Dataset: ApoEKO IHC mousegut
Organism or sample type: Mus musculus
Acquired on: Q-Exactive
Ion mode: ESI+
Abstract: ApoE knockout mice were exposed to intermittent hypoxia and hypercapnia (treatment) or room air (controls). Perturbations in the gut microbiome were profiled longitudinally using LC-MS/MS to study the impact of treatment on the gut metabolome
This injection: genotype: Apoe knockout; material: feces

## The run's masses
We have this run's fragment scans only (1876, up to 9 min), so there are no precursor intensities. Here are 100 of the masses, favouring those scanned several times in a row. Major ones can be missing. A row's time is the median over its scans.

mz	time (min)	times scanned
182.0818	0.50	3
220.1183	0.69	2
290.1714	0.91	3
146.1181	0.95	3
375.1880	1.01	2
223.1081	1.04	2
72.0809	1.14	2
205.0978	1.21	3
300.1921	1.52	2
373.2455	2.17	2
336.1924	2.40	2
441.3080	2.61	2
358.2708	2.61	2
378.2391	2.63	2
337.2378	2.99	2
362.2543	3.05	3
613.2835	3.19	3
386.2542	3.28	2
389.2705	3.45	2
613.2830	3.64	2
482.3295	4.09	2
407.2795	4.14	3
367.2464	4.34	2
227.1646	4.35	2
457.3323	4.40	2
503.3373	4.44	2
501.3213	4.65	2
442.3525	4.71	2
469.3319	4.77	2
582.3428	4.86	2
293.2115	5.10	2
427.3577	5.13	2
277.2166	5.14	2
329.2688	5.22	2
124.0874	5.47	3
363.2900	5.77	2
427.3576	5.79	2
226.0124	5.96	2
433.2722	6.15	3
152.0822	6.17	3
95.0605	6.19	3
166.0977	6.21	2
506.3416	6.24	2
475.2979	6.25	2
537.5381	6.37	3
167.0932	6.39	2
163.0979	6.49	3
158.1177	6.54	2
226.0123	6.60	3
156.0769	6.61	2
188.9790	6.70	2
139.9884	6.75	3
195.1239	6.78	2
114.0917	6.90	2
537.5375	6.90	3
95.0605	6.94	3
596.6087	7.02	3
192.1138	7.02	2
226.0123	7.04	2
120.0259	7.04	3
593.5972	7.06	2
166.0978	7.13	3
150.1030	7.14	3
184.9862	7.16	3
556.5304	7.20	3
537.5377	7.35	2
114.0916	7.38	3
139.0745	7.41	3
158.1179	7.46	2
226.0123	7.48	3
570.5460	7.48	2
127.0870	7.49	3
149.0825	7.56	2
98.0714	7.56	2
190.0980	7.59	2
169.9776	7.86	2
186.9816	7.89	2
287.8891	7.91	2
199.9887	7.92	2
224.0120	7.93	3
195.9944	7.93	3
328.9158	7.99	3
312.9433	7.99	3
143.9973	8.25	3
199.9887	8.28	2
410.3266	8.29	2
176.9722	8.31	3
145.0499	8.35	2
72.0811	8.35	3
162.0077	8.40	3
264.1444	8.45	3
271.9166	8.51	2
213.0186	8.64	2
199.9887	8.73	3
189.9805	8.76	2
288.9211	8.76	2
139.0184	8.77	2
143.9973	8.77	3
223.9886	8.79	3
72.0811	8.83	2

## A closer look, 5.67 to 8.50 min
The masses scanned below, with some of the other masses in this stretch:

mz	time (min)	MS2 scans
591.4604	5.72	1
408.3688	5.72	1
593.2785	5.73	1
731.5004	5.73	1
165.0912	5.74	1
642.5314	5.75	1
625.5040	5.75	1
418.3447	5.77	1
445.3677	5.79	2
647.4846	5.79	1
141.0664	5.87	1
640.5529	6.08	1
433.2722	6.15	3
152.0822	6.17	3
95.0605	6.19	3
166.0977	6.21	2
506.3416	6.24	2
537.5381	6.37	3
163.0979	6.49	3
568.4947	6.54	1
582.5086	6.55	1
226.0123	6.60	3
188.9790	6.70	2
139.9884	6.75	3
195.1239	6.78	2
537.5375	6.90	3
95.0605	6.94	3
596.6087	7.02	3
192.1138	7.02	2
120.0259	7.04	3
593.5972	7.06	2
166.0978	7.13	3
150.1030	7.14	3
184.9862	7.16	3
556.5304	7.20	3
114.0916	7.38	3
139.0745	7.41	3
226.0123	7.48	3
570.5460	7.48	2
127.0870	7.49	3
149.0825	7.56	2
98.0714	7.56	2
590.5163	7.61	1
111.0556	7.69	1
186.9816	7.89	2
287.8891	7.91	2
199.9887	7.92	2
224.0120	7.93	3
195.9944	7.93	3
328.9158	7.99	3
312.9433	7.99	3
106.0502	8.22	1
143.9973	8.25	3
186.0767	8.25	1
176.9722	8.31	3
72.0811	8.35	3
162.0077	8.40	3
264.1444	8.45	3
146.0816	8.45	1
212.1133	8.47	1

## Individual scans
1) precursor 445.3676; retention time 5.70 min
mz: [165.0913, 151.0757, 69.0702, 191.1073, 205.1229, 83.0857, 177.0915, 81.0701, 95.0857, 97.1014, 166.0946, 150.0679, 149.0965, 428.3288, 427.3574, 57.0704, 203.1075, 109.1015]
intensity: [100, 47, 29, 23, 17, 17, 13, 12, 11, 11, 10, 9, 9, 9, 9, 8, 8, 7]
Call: Tentative composition C29H49O3+. Class: Prenol lipids. This scan alone may not settle the call.
Peak assignments:
- m/z 57.0704 C4H9+
- m/z 69.0702 C5H9+
- m/z 81.0701 C6H9+
- m/z 83.0857 C6H11+
- m/z 95.0857 C7H11+
- m/z 97.1014 C7H13+
- m/z 109.1015 C8H13+
- m/z 149.0965 C10H13O+
- m/z 151.0757 C9H11O2+
- m/z 165.0913 C10H13O2+
- m/z 177.0915 C11H13O2+
- m/z 191.1073 C12H15O2+
- m/z 203.1075 C13H15O2+
- m/z 205.1229 C13H17O2+
- m/z 427.3574 C29H47O2+ loss of H2O
Possible structures for C29H48O3 [M+H]+ (probability):
- Cc1c(C)c2c(c(C)c1O)CC(=O)C(C)(CCCC(C)CCCC(C)CCCC(C)C)O2 (8%)
- Cc1c(C)c2c(c(C)c1O)CCC(C)(CCCC(C)CCCC(C)CCCC1(C)CO1)O2 (in silico) (6%)
- Cc1c(C)c2c(c(C)c1O)CCC(C)(CCCC(C)CCCC(C)CCC1OC1(C)C)O2 (in silico) (3%)
- something else (83%)

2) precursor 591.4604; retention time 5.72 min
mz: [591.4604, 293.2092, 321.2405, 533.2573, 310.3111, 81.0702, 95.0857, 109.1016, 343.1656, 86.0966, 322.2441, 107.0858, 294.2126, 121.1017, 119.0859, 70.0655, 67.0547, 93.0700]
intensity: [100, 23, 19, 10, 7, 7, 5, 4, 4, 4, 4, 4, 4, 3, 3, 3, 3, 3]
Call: By mass alone: 119.0859 C9H11+, 109.1016 C8H13+, 107.0858 C8H11+, 95.0857 C7H11+, 93.0700 C7H9+, 86.0966 C5H12N+, 81.0702 C6H9+, 70.0655 C4H8N+, 67.0547 C5H7+.

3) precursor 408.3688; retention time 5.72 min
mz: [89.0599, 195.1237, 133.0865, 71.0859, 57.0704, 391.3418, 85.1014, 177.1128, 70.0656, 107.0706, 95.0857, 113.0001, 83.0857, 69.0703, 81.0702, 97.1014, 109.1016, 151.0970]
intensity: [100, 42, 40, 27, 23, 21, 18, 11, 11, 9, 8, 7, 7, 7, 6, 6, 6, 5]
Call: [M+NH4]+ of C22H46O5; a weak lead is 2-[2-[2-(2-tetradecoxyethoxy)ethoxy]ethoxy]ethanol, CCCCCCCCCCCCCCOCCOCCOCCOCCO or something close to it. Class: Organooxygen compounds.
Peak assignments:
- m/z 57.0704 C4H9+
- m/z 69.0703 C5H9+
- m/z 71.0859 C5H11+
- m/z 81.0702 C6H9+
- m/z 83.0857 C6H11+
- m/z 85.1014 C6H13+
- m/z 95.0857 C7H11+
- m/z 97.1014 C7H13+
- m/z 107.0706 C4H11O3+
- m/z 109.1016 C8H13+
- m/z 151.0970 C6H15O4+
- m/z 195.1237 C8H19O5+
- m/z 391.3418 C22H47O5+ loss of NH3

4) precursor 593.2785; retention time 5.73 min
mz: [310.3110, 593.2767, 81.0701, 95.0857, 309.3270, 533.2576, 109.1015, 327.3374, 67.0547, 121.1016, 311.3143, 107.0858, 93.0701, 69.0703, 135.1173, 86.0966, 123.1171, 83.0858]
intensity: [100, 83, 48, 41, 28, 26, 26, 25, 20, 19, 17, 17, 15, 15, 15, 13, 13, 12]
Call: Precursor loses C2H4O2 to 533.2576. By mass alone: 135.1173 C10H15+, 123.1171 C9H15+, 109.1015 C8H13+, 107.0858 C8H11+, 95.0857 C7H11+, 93.0701 C7H9+, 86.0966 C5H12N+, 83.0858 C6H11+, 81.0701 C6H9+, 69.0703 C5H9+, 67.0547 C5H7+.

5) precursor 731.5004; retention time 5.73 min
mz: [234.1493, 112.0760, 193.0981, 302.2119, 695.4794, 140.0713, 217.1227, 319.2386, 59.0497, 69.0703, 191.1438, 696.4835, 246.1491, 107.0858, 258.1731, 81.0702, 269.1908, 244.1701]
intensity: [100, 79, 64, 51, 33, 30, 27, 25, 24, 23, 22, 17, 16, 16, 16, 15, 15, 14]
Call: Precursor loses 2 H2O to 695.4794. Formula candidates: C45H67N2O6+, score 0.54. Top candidate: [M+H]+ of C45H66N2O6. Under C45H67N2O6+: assigned ions: 695.4794 C45H63N2O4+, 319.2386 C19H31N2O2+, 302.2119 C19H28NO2+, 269.1908 C19H25O+, 246.1491 C15H20NO2+, 244.1701 C16H22NO+, 234.1493 C14H20NO2+, 217.1227 C14H17O2+, 193.0981 C10H13N2O2+, 191.1438 C13H19O+, 140.0713 C7H10NO2+, 112.0760 C6H10NO+, 107.0858 C8H11+, 81.0702 C6H9+, 69.0703 C5H9+, 59.0497 C3H7O+.

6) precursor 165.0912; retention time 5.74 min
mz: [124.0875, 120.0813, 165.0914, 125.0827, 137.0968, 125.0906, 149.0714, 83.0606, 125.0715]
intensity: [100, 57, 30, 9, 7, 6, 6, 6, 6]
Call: By mass alone: 137.0968 C9H13O+, 125.0715 C6H9N2O+, 124.0875 C6H10N3+, 120.0813 C8H10N+.

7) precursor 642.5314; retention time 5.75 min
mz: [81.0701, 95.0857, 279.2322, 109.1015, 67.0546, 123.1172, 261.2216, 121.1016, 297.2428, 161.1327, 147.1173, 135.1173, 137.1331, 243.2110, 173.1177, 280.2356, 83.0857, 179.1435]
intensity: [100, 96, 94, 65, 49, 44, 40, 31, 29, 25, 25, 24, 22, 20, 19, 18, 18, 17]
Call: Tentative composition C37H72NO7+.
Peak assignments:
- m/z 67.0546 C5H7+
- m/z 81.0701 C6H9+
- m/z 83.0857 C6H11+
- m/z 95.0857 C7H11+
- m/z 109.1015 C8H13+
- m/z 123.1172 C9H15+
- m/z 135.1173 C10H15+
- m/z 137.1331 C10H17+
- m/z 147.1173 C11H15+
- m/z 161.1327 C12H17+
- m/z 173.1177 C9H17O3+
- m/z 179.1435 C12H19O+
- m/z 243.2110 C18H27+
- m/z 261.2216 C18H29O+
- m/z 279.2322 C18H31O2+
- m/z 297.2428 C18H33O3+

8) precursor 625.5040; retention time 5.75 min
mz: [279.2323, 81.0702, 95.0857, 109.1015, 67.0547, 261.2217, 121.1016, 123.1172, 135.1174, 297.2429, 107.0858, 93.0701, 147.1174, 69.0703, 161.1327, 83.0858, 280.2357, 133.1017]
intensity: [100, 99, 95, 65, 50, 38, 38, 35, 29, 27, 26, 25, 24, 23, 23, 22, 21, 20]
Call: Formula candidates: C37H69O7+, score 0.87. Top candidate: [M+H]+ of C37H68O7. Under C37H69O7+: peaks explained: 297.2429 C18H33O3+, 279.2323 C18H31O2+, 261.2217 C18H29O+, 161.1327 C12H17+, 147.1174 C11H15+, 135.1174 C10H15+, 133.1017 C10H13+, 123.1172 C9H15+, 109.1015 C8H13+, 107.0858 C8H11+, 95.0857 C7H11+, 93.0701 C7H9+, 83.0858 C6H11+, 81.0702 C6H9+, 69.0703 C5H9+, 67.0547 C5H7+.

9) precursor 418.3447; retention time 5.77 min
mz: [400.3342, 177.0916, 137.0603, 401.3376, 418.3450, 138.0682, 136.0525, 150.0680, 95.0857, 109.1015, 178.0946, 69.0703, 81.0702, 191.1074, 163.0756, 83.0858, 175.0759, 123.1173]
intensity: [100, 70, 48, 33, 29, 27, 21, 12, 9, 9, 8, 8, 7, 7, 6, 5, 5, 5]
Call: Precursor loses H2O to 400.3342. By mass alone: 137.0603 C8H9O2+, 109.1015 C8H13+, 95.0857 C7H11+, 83.0858 C6H11+, 81.0702 C6H9+, 69.0703 C5H9+. Formula candidates: C24H49ClNO2+, score 0.18; C25H44N3O2+, score 0.09.

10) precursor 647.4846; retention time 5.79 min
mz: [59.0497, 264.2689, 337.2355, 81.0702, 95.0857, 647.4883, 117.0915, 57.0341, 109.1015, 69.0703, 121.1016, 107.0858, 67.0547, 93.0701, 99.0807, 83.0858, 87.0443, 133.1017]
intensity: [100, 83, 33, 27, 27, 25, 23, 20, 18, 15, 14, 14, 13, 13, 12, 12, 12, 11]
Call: Formula candidates: C34H67N2O9+, score 0.58. Under C34H67N2O9+: fragment formulas: 337.2355 C15H33N2O6+, 264.2689 C18H34N+, 133.1017 C10H13+, 117.0915 C6H13O2+, 109.1015 C8H13+, 107.0858 C8H11+, 99.0807 C6H11O+, 95.0857 C7H11+, 93.0701 C7H9+, 87.0443 C4H7O2+, 83.0858 C6H11+, 81.0702 C6H9+, 69.0703 C5H9+, 67.0547 C5H7+, 59.0497 C3H7O+, 57.0341 C3H5O+.

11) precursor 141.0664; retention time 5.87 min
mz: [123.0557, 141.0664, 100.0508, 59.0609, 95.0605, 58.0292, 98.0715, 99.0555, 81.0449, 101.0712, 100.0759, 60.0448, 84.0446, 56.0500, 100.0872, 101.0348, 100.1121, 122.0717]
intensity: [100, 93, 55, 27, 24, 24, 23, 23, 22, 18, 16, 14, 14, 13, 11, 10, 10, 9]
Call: Ion C6H9N2O2+, likely [M+H]+ of C6H8N2O2; structure open.
Peak assignments:
- m/z 56.0500 C3H6N+ loss of C3H3NO2
- m/z 58.0292 C2H4NO+ loss of C4H5NO
- m/z 59.0609 C2H7N2+ loss of C4H2O2
- m/z 60.0448 C2H6NO+ loss of C4H3NO
- m/z 81.0449 C4H5N2+ loss of C2H4O2
- m/z 84.0446 C4H6NO+ loss of C2H3NO
- m/z 95.0605 C5H7N2+ loss of CH2O2
- m/z 99.0555 C4H7N2O+ loss of C2H2O
- m/z 101.0348 C3H5N2O2+ loss of C3H4
- m/z 123.0557 C6H7N2O+ loss of H2O
- m/z 141.0664 precursor
Possible structures for C6H8N2O2 [M+H]+ (probability):
- imidazole propionate, O=C(O)CCc1c[nH]cn1 (11%)
- something else (89%)

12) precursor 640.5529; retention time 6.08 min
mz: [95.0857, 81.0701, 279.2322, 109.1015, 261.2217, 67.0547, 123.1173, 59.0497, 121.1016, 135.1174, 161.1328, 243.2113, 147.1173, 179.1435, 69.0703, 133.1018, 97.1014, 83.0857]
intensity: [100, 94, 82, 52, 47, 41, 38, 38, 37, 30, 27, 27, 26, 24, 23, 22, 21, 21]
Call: Formula candidates: C38H74NO6+, score 0.75. Under C38H74NO6+: peaks explained: 279.2322 C18H31O2+, 261.2217 C18H29O+, 243.2113 C18H27+, 179.1435 C12H19O+, 161.1328 C12H17+, 147.1173 C11H15+, 135.1174 C10H15+, 133.1018 C10H13+, 123.1173 C9H15+, 109.1015 C8H13+, 97.1014 C7H13+, 95.0857 C7H11+, 83.0857 C6H11+, 81.0701 C6H9+, 69.0703 C5H9+, 67.0547 C5H7+, 59.0497 C3H7O+.

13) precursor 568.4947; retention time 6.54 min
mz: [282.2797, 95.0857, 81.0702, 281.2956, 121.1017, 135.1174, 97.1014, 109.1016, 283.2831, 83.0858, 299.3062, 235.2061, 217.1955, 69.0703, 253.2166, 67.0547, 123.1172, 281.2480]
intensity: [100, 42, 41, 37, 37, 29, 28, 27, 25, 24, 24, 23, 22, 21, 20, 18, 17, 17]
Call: Tentative composition C34H66NO5+.
Peak assignments:
- m/z 67.0547 C5H7+
- m/z 69.0703 C5H9+
- m/z 81.0702 C6H9+
- m/z 83.0858 C6H11+
- m/z 95.0857 C7H11+
- m/z 97.1014 C7H13+
- m/z 109.1016 C8H13+
- m/z 123.1172 C9H15+
- m/z 135.1174 C10H15+
- m/z 217.1955 C16H25+
- m/z 235.2061 C16H27O+
- m/z 253.2166 C16H29O2+
- m/z 281.2480 C18H33O2+
- m/z 282.2797 C18H36NO+

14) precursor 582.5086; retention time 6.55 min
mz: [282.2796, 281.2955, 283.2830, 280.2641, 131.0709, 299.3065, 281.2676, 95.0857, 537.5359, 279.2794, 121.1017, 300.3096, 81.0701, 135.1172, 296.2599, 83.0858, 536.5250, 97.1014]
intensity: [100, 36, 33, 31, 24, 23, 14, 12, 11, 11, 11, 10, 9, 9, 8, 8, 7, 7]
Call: Tentative composition C35H68NO5+.
Peak assignments:
- m/z 81.0701 C6H9+
- m/z 83.0858 C6H11+
- m/z 95.0857 C7H11+
- m/z 97.1014 C7H13+
- m/z 131.0709 C6H11O3+
- m/z 135.1172 C10H15+
- m/z 280.2641 C18H34NO+
- m/z 282.2796 C18H36NO+
- m/z 296.2599 C18H34NO2+

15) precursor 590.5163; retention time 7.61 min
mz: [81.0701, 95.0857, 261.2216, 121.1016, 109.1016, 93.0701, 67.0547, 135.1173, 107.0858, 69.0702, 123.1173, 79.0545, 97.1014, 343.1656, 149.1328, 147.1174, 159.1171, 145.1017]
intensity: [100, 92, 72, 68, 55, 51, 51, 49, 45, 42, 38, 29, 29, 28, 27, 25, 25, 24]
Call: Ion C37H68NO4+, likely [M+NH4]+ of C37H64O4; structure open.
Peak assignments:
- m/z 67.0547 C5H7+
- m/z 69.0702 C5H9+
- m/z 79.0545 C6H7+
- m/z 81.0701 C6H9+
- m/z 93.0701 C7H9+
- m/z 95.0857 C7H11+
- m/z 97.1014 C7H13+
- m/z 107.0858 C8H11+
- m/z 109.1016 C8H13+
- m/z 123.1173 C9H15+
- m/z 135.1173 C10H15+
- m/z 145.1017 C11H13+
- m/z 147.1174 C11H15+
- m/z 149.1328 C11H17+
- m/z 159.1171 C12H15+
- m/z 261.2216 C18H29O+

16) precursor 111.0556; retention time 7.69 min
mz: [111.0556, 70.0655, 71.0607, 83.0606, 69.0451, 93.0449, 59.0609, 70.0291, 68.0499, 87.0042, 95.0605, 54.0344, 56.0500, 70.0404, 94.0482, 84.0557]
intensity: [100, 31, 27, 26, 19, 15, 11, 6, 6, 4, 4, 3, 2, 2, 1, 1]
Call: Ion C5H7N2O+, likely [M+H]+ of C5H6N2O; structure open.
Peak assignments:
- m/z 54.0344 C3H4N+ loss of C2H3NO
- m/z 56.0500 C3H6N+ loss of C2HNO
- m/z 68.0499 C4H6N+ loss of HNCO
- m/z 69.0451 C3H5N2+ loss of C2H2O
- m/z 70.0291 C3H4NO+ loss of C2H3N
- m/z 83.0606 C4H7N2+ loss of CO
- m/z 93.0449 C5H5N2+ loss of H2O
- m/z 111.0556 precursor

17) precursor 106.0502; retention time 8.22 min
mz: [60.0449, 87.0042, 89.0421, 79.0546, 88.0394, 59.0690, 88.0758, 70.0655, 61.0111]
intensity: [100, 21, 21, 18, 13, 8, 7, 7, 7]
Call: Likely SERINE, NC(CO)C(=O)O (C3H7NO3, [M+H]+).
Peak assignments:
- m/z 60.0449 C2H6NO+ loss of CH2O2
- m/z 88.0394 C3H6NO2+ loss of H2O
Possible structures for C3H7NO3 [M+H]+ (probability):
- SERINE, NC(CO)C(=O)O (84%)
- something else (16%)

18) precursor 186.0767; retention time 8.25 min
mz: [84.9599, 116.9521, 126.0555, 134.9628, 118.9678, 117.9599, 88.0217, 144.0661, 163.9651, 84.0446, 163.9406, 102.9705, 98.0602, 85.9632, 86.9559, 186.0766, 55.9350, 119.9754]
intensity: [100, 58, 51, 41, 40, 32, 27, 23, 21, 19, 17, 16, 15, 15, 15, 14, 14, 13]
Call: The ion is C8H12NO4+. This ion alone may not settle the call. Some main peaks are unassigned, so the spectrum may be mixed.

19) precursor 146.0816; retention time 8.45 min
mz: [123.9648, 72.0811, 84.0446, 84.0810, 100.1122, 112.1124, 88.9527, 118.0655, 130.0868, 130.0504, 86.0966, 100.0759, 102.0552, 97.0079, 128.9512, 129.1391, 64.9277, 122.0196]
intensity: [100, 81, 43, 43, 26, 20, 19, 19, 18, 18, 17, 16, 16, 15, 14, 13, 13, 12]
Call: Ion C6H12NO3+, likely [M+H]+ of C6H11NO3; structure open.

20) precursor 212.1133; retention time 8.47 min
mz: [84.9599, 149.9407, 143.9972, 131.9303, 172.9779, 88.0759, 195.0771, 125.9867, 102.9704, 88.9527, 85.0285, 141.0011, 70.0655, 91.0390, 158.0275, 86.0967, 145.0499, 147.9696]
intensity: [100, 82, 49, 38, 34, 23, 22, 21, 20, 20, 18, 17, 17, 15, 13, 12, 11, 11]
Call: Tentative composition C7H18NO6+. This spectrum alone may not be enough to confirm it. Some main peaks are unassigned, so the spectrum may be mixed.

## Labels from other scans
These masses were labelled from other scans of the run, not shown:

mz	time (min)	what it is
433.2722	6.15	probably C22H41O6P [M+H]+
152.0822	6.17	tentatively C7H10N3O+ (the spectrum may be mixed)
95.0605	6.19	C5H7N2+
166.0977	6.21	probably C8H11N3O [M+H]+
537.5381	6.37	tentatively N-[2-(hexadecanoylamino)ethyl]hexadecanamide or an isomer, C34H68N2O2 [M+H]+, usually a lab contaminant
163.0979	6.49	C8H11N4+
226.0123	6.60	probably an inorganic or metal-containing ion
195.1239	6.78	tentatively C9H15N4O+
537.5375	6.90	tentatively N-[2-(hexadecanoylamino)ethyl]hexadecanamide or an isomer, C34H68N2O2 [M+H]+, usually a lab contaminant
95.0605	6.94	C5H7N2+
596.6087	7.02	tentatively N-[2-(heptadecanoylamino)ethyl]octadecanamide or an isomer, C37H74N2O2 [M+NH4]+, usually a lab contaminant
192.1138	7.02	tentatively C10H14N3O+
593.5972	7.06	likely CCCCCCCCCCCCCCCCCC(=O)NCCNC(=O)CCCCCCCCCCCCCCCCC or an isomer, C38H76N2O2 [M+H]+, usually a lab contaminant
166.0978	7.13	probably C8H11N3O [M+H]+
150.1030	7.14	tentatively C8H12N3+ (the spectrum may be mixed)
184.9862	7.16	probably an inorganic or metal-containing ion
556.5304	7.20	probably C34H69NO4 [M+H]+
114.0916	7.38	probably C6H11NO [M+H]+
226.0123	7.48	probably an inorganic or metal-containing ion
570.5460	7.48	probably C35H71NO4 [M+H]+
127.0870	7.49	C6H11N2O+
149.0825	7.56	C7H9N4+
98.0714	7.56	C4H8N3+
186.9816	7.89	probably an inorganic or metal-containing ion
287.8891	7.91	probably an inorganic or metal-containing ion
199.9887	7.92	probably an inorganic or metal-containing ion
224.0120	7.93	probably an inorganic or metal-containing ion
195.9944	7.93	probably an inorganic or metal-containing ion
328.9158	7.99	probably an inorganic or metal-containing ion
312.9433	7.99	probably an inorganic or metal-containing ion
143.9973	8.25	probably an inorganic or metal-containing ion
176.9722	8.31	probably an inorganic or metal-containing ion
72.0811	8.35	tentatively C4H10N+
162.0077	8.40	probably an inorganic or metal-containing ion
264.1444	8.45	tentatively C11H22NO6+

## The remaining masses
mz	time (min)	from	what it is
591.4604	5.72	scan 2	unlabelled
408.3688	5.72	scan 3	tentatively 2-[2-[2-(2-tetradecoxyethoxy)ethoxy]ethoxy]ethanol or an isomer, C22H46O5 [M+NH4]+, usually a lab contaminant
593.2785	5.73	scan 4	unlabelled
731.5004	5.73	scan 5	unlabelled
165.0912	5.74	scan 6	unlabelled
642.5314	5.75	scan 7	tentatively C37H72NO7+
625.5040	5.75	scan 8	unlabelled
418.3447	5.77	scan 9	unlabelled
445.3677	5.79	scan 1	tentatively C29H49O3+
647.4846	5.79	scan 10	unlabelled
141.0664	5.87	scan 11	probably C6H8N2O2 [M+H]+
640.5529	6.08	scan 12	unlabelled
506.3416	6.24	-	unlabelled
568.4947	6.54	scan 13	tentatively C34H66NO5+
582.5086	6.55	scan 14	tentatively C35H68NO5+
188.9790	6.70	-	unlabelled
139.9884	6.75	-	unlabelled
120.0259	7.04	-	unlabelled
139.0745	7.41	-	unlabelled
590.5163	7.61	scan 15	probably C37H64O4 [M+NH4]+
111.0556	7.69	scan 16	probably C5H6N2O [M+H]+
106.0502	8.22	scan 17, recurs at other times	likely SERINE, C3H7NO3 [M+H]+ (perhaps background, or a peak's tail)
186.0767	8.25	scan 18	probably C8H12NO4+ (the spectrum may be mixed)
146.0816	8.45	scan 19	probably C6H11NO3 [M+H]+
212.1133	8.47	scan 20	tentatively C7H18NO6+ (the spectrum may be mixed)